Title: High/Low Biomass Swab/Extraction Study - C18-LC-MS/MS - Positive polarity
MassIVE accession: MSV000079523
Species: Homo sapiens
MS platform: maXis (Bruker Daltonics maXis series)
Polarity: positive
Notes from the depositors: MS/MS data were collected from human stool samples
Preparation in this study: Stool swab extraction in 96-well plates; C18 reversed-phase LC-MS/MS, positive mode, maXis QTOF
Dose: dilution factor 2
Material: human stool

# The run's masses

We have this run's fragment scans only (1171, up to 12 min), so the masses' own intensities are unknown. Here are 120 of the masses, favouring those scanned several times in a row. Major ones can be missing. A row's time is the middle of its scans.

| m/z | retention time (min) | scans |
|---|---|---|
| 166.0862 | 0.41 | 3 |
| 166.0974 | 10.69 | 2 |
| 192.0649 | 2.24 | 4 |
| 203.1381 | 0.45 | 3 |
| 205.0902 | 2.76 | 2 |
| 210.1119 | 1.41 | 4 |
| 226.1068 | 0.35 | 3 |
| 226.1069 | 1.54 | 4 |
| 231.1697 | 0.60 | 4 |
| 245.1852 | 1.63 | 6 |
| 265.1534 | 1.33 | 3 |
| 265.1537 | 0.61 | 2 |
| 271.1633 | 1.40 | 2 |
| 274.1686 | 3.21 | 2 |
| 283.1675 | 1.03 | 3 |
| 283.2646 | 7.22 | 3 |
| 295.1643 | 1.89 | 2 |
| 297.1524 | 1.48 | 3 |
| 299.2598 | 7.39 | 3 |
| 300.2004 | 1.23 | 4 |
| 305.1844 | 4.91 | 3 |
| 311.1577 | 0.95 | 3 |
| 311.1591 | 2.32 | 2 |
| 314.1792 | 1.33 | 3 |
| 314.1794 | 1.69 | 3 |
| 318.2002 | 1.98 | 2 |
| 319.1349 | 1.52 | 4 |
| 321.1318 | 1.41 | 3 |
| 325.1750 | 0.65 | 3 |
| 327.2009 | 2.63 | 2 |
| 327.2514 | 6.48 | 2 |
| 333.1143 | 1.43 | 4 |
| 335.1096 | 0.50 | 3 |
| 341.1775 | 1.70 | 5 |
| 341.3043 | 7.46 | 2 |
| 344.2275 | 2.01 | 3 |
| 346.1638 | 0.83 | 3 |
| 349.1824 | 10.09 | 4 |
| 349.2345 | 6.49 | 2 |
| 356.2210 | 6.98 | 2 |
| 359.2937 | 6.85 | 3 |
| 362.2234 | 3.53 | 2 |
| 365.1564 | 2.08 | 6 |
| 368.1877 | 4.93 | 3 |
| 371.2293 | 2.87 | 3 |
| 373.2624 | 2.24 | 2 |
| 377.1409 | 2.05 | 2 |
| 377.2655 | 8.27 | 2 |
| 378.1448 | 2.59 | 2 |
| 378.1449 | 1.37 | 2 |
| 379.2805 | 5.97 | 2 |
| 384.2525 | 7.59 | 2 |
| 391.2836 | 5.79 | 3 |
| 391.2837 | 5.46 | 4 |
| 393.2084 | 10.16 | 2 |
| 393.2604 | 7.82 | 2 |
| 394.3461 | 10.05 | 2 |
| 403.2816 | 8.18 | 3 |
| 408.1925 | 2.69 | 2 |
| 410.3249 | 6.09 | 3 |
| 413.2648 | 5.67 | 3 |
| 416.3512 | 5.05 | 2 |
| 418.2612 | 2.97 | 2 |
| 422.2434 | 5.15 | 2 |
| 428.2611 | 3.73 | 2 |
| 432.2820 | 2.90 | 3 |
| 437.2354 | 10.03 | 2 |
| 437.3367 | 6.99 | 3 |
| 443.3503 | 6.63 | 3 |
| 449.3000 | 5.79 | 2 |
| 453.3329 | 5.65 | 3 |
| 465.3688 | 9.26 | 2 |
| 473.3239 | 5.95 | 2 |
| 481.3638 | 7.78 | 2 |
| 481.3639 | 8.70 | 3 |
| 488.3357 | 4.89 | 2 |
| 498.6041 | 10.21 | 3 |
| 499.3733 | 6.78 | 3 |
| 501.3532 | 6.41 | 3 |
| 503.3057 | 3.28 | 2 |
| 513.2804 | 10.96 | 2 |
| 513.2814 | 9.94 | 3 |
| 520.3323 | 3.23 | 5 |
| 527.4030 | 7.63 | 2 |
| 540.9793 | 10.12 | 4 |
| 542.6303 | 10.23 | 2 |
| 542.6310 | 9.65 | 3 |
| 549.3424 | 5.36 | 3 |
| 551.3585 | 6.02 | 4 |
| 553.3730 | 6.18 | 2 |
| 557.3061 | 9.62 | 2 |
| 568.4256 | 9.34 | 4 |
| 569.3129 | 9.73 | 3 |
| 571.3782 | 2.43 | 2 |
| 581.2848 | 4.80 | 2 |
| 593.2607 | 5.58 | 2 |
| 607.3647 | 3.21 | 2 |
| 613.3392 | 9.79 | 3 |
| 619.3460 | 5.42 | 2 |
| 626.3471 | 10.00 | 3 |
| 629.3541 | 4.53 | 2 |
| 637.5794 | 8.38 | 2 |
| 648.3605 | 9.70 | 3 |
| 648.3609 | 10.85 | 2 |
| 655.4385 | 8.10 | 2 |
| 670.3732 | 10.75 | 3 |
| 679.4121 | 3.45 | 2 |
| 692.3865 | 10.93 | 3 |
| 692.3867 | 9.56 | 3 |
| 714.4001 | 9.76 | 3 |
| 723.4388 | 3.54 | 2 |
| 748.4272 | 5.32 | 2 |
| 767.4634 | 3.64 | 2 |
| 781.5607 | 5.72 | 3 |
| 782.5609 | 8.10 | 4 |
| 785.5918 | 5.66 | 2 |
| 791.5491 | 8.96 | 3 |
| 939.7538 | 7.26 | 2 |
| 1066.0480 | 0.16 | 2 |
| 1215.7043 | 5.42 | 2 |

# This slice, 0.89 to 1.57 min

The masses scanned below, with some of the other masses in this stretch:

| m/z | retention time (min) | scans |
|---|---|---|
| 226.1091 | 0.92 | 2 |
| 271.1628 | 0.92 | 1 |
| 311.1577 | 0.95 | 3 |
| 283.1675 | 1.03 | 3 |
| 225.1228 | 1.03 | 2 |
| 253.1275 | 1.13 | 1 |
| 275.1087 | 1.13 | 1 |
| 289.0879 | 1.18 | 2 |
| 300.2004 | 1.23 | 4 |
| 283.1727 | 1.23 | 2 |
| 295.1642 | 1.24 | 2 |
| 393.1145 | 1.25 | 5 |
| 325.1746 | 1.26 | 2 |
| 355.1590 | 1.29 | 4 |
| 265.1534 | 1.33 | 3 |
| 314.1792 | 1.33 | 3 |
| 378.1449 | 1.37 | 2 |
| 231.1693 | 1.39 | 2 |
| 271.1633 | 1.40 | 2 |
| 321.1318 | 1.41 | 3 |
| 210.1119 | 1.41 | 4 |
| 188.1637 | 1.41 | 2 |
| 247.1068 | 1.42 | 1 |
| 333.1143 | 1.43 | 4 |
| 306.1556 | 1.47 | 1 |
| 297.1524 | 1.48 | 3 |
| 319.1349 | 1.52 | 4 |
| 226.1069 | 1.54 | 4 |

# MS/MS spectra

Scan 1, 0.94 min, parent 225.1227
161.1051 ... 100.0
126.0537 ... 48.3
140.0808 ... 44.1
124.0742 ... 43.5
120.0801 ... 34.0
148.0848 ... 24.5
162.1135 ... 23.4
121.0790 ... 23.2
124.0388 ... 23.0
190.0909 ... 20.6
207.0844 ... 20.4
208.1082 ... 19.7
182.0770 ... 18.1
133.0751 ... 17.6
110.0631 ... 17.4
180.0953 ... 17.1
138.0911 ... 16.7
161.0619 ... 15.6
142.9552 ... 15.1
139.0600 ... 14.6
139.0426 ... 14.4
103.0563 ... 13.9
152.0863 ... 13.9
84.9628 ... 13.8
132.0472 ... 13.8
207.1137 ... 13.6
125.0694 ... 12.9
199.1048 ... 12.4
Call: Tentative composition C11H17N2O3+. Much of the strong signal is not assigned to this ion.

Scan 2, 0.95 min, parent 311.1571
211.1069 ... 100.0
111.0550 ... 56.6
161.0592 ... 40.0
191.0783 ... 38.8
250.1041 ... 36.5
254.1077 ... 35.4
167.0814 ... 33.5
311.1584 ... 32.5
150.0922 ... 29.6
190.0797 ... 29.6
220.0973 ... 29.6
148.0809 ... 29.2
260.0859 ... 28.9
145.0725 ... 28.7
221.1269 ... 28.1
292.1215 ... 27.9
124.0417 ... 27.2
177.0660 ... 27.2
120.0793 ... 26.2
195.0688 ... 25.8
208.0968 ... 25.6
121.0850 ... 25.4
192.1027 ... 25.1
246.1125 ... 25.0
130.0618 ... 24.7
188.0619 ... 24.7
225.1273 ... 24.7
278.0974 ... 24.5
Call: By mass alone: 121.0850 C5H13O3+, 111.0550 C5H7N2O+.

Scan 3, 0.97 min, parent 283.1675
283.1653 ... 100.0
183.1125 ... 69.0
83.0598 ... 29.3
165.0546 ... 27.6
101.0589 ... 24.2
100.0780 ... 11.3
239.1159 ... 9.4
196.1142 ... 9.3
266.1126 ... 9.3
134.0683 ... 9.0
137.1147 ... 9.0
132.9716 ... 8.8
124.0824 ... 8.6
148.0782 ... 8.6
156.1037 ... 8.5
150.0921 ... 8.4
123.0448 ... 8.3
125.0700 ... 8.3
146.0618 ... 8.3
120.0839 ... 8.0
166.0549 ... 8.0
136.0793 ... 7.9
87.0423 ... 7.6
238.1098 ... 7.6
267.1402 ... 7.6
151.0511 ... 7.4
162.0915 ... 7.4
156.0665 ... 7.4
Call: Mass differences fit C2H7N to 238.1098. By mass alone: 83.0598 C4H7N2+.

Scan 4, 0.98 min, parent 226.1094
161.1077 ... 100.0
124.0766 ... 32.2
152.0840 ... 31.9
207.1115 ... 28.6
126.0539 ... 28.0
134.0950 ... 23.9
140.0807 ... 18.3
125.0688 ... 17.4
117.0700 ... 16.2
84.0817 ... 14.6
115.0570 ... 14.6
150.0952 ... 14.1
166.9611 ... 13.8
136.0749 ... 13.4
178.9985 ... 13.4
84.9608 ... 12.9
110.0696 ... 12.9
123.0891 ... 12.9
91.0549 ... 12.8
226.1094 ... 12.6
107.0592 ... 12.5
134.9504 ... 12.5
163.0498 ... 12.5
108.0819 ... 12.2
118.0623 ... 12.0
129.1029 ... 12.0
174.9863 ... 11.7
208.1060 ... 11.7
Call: By mass alone: 117.0700 C9H9+.

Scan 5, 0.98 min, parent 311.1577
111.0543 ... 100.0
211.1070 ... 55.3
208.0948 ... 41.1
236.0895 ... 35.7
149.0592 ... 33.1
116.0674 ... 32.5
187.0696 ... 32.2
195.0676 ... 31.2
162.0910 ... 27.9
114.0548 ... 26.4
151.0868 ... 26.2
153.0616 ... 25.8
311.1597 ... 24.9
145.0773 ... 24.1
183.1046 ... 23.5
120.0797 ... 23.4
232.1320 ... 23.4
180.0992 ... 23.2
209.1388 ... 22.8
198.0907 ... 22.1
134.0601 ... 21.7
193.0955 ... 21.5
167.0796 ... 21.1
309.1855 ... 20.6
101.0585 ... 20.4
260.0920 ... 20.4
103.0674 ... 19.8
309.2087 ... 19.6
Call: By mass alone: 120.0797 C8H10N+, 114.0548 C5H8NO2+, 111.0543 C5H7N2O+. Commonly read as 120.0797 (phenylalanine immonium), though other structures fit.

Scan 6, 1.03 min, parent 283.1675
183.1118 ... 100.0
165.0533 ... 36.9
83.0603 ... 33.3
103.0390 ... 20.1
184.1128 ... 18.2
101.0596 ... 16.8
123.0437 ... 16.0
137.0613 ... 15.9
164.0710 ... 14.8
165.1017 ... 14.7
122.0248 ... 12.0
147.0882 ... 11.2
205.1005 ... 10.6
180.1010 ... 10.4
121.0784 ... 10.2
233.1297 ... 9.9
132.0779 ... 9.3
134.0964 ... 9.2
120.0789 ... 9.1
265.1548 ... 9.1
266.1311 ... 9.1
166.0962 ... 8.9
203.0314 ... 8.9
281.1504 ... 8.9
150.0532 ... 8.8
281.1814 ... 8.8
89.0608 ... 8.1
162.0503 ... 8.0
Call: By mass alone: 134.0964 C9H12N+, 123.0437 C7H7O2+, 101.0596 C5H9O2+, 83.0603 C4H7N2+.

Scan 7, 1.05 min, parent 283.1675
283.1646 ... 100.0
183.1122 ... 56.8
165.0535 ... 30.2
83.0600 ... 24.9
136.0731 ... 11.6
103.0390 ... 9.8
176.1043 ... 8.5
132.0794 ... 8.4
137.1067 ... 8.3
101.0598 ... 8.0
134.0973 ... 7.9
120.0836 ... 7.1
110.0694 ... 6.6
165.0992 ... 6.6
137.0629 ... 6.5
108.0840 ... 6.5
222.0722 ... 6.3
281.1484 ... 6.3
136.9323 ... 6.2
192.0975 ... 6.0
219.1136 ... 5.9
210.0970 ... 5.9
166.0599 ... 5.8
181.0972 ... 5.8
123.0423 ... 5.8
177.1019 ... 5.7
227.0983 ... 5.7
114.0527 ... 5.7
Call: By mass alone: 137.1067 C8H13N2+, 101.0598 C5H9O2+, 83.0600 C4H7N2+.

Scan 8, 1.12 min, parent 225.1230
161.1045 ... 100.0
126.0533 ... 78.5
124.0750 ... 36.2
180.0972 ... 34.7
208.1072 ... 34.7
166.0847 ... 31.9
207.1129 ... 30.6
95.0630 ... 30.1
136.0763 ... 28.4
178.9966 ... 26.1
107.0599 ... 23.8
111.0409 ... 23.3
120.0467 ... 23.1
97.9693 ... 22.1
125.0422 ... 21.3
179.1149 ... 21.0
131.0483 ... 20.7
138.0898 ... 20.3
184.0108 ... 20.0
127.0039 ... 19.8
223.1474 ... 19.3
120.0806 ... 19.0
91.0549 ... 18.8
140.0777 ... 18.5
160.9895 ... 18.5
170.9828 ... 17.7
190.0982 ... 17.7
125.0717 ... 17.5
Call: Likely formula C11H16N2O3 ([M+H]+, ion C11H17N2O3+). Much of the strong signal is not assigned to this ion.

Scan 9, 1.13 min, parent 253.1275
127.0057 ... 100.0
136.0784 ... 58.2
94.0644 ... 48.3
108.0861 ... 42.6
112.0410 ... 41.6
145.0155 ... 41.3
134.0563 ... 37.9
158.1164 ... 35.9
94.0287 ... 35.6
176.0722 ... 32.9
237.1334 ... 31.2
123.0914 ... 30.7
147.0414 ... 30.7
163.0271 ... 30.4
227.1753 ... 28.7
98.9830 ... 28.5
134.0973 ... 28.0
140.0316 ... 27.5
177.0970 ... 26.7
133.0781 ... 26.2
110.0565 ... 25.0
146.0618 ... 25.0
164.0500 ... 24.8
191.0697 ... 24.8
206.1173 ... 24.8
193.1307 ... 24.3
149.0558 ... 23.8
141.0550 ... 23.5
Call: By mass alone: 123.0914 C7H11N2+, 94.0644 C6H8N+, 94.0287 C5H4NO+.

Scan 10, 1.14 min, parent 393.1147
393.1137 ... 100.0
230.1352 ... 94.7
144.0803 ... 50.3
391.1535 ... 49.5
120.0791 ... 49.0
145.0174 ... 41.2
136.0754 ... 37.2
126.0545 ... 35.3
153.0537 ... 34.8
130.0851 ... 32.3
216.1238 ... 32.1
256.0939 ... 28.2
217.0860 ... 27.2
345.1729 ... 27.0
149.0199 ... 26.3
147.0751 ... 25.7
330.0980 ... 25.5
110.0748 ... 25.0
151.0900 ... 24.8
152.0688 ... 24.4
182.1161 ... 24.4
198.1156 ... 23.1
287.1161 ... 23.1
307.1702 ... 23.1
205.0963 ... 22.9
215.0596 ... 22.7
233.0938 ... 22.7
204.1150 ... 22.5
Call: By mass alone: 147.0751 C5H11N2O3+, 144.0803 C10H10N+, 136.0754 C8H10NO+, 126.0545 C6H8NO2+. Commonly read as 136.0754 (tyrosine immonium), though other structures fit.

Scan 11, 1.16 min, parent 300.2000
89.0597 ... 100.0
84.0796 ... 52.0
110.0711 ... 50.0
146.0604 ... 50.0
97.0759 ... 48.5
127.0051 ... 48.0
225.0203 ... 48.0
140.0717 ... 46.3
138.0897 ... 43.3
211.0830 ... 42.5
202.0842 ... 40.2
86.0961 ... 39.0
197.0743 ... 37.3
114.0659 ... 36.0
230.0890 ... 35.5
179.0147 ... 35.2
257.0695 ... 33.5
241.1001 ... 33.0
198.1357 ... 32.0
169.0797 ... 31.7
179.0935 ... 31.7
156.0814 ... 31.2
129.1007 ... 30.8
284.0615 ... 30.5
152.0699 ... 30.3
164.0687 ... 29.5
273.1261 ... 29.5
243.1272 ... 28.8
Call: By mass alone: 97.0759 C5H9N2+, 89.0597 C4H9O2+, 86.0961 C5H12N+. Commonly read as 89.0597 (polyethylene glycol unit), 86.0961 (leucine or isoleucine immonium), though other structures fit.

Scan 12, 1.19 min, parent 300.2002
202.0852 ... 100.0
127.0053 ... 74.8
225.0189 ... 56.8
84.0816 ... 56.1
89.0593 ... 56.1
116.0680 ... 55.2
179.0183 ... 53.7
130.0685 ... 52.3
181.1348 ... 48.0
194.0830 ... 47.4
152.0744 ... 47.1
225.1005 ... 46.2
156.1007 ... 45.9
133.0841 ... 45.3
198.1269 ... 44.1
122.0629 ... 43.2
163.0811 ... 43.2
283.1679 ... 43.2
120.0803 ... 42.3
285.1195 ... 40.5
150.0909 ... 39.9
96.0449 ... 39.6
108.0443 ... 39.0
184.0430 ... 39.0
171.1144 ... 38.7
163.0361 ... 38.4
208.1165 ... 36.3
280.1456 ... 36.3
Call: Tentative composition C12H30NO7+. The call may need more than this one scan. Much of the strong signal is not assigned to this ion.

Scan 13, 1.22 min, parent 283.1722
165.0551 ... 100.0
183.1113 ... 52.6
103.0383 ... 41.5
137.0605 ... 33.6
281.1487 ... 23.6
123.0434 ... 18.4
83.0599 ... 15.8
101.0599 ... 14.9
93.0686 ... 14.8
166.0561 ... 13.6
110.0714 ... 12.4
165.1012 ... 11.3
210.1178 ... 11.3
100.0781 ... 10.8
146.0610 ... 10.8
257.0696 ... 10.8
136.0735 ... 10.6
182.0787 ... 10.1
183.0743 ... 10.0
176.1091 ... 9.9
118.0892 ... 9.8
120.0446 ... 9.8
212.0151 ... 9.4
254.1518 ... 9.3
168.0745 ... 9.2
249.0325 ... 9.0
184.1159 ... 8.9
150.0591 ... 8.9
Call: By mass alone: 101.0599 C5H9O2+, 83.0599 C4H7N2+.

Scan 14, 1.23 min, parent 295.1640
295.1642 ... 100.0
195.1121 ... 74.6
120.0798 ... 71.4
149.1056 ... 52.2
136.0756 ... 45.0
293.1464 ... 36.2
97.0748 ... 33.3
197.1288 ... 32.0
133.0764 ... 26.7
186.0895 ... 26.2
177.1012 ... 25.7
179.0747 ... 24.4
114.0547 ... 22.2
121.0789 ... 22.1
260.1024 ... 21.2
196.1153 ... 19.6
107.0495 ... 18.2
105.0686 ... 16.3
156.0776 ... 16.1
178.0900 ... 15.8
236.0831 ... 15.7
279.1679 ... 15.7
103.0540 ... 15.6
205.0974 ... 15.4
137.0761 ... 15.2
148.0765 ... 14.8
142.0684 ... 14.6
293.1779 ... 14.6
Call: Tentative composition C15H23N2O4+.

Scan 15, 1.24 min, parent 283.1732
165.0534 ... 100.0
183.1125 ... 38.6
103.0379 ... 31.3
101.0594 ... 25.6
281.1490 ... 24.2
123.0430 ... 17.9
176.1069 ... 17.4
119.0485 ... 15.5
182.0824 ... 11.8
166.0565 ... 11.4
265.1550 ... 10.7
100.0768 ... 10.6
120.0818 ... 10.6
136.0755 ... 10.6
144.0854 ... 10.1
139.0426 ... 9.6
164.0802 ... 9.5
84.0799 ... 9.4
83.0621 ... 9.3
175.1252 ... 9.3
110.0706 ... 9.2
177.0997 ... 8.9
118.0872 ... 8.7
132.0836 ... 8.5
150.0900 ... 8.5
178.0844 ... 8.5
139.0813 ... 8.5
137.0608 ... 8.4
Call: By mass alone: 101.0594 C5H9O2+, 84.0799 C5H10N+.

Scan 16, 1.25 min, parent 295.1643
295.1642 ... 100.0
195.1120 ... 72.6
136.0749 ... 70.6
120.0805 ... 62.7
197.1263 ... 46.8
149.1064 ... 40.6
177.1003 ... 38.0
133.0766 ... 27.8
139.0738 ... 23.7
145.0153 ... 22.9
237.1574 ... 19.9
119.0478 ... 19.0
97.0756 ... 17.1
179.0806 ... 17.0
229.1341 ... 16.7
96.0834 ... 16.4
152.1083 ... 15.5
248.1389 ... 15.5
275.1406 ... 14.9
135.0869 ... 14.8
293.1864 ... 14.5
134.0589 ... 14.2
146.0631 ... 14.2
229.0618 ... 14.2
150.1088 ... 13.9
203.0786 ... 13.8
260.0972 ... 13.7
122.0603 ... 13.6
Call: Likely formula C15H22N2O4 ([M+H]+, ion C15H23N2O4+).

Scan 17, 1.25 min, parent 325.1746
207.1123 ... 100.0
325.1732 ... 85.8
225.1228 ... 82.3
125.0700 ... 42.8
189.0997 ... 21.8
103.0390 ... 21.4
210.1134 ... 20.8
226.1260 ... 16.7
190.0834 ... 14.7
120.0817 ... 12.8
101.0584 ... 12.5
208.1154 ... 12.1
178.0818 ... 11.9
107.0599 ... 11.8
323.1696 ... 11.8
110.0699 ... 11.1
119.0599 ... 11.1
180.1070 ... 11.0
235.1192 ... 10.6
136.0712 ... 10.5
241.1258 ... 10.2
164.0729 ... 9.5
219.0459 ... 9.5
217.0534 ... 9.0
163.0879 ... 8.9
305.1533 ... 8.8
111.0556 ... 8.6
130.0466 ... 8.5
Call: Likely formula C16H24N2O5 ([M+H]+, ion C16H25N2O5+).
Peaks:
m/z 235.1192 C13H17NO3+•
m/z 225.1228 C11H17N2O3+
m/z 210.1134 C14H14N2+•
m/z 207.1123 C11H15N2O2+
m/z 125.0700 C6H9N2O+
m/z 119.0599 C7H7N2+
m/z 111.0556 C5H7N2O+
m/z 107.0599 C6H7N2+
m/z 103.0390 C4H7O3+
m/z 101.0584 C5H9O2+

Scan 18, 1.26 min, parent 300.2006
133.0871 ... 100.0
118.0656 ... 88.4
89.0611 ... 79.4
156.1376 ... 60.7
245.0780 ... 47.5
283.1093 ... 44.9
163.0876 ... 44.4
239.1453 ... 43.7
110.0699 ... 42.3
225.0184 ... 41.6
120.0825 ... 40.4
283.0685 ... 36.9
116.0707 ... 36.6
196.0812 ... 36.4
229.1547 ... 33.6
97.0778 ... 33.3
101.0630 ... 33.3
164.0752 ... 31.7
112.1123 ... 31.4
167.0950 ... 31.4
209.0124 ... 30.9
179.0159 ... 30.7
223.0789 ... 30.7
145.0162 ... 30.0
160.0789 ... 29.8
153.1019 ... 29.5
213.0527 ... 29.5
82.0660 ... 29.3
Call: By mass alone: 116.0707 C5H10NO2+, 112.1123 C7H14N+.

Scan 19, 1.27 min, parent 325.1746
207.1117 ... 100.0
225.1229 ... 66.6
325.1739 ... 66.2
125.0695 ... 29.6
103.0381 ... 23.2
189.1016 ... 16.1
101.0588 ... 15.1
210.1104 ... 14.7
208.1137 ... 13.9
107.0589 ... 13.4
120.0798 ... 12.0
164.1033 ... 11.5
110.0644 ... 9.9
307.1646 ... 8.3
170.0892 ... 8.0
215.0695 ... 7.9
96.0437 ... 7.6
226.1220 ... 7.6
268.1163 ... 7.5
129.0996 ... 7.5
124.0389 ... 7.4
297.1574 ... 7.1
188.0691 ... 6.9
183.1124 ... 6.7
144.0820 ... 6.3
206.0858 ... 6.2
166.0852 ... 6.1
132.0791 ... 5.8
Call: Tentative composition C16H25N2O5+.
Peaks:
m/z 325.1739 C16H25N2O5+ (precursor)
m/z 307.1646 C16H23N2O4+ (loss of H2O)
m/z 268.1163 C13H18NO5+ (loss of C3H7N)
m/z 226.1220 C15H16NO+
m/z 225.1229 C11H17N2O3+
m/z 215.0695 C13H11O3+
m/z 207.1117 C11H15N2O2+
m/z 189.1016 C11H13N2O+
m/z 183.1124 C9H15N2O2+
m/z 166.0852 C9H12NO2+
m/z 125.0695 C6H9N2O+
m/z 124.0389 C6H6NO2+
m/z 120.0798 C8H10N+
m/z 103.0381 C4H7O3+
m/z 101.0588 C5H9O2+
m/z 96.0437 C5H6NO+

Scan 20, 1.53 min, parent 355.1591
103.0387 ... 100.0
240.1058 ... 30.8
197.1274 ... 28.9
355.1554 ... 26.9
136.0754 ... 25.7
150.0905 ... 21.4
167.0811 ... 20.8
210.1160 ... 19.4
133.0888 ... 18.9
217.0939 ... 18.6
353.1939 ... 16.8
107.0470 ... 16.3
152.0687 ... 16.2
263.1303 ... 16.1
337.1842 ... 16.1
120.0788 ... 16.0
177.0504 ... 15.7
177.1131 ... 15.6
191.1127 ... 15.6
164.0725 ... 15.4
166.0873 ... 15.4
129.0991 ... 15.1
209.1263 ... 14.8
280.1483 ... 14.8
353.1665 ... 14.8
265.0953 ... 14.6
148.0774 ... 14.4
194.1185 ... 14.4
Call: By mass alone: 167.0811 C8H11N2O2+, 136.0754 C8H10NO+, 103.0387 C4H7O3+. Commonly read as 136.0754 (tyrosine immonium), though other structures fit.

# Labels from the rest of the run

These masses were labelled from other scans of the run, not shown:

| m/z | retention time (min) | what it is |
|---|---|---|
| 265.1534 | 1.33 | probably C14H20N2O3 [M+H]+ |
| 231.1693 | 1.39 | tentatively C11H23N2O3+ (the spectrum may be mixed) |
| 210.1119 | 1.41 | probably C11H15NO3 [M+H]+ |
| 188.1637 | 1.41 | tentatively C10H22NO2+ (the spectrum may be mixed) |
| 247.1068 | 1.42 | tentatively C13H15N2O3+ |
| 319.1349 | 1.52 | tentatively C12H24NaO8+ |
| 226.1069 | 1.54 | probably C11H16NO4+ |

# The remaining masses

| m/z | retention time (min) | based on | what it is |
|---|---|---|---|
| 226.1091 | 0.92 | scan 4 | not assigned |
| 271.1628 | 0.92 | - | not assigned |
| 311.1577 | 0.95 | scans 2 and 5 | not assigned |
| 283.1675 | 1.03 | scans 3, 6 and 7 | not assigned |
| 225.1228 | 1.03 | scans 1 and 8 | probably C11H16N2O3 [M+H]+ (the spectrum may be mixed) |
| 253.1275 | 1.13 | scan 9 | not assigned |
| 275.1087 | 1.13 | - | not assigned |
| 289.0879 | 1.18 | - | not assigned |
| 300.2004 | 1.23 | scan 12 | tentatively C12H30NO7+ (the spectrum may be mixed) |
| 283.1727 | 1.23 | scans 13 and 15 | not assigned |
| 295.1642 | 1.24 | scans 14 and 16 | probably C15H22N2O4 [M+H]+ |
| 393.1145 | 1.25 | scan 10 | not assigned |
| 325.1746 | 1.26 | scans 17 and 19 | probably C16H24N2O5 [M+H]+ |
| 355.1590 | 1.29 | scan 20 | not assigned |
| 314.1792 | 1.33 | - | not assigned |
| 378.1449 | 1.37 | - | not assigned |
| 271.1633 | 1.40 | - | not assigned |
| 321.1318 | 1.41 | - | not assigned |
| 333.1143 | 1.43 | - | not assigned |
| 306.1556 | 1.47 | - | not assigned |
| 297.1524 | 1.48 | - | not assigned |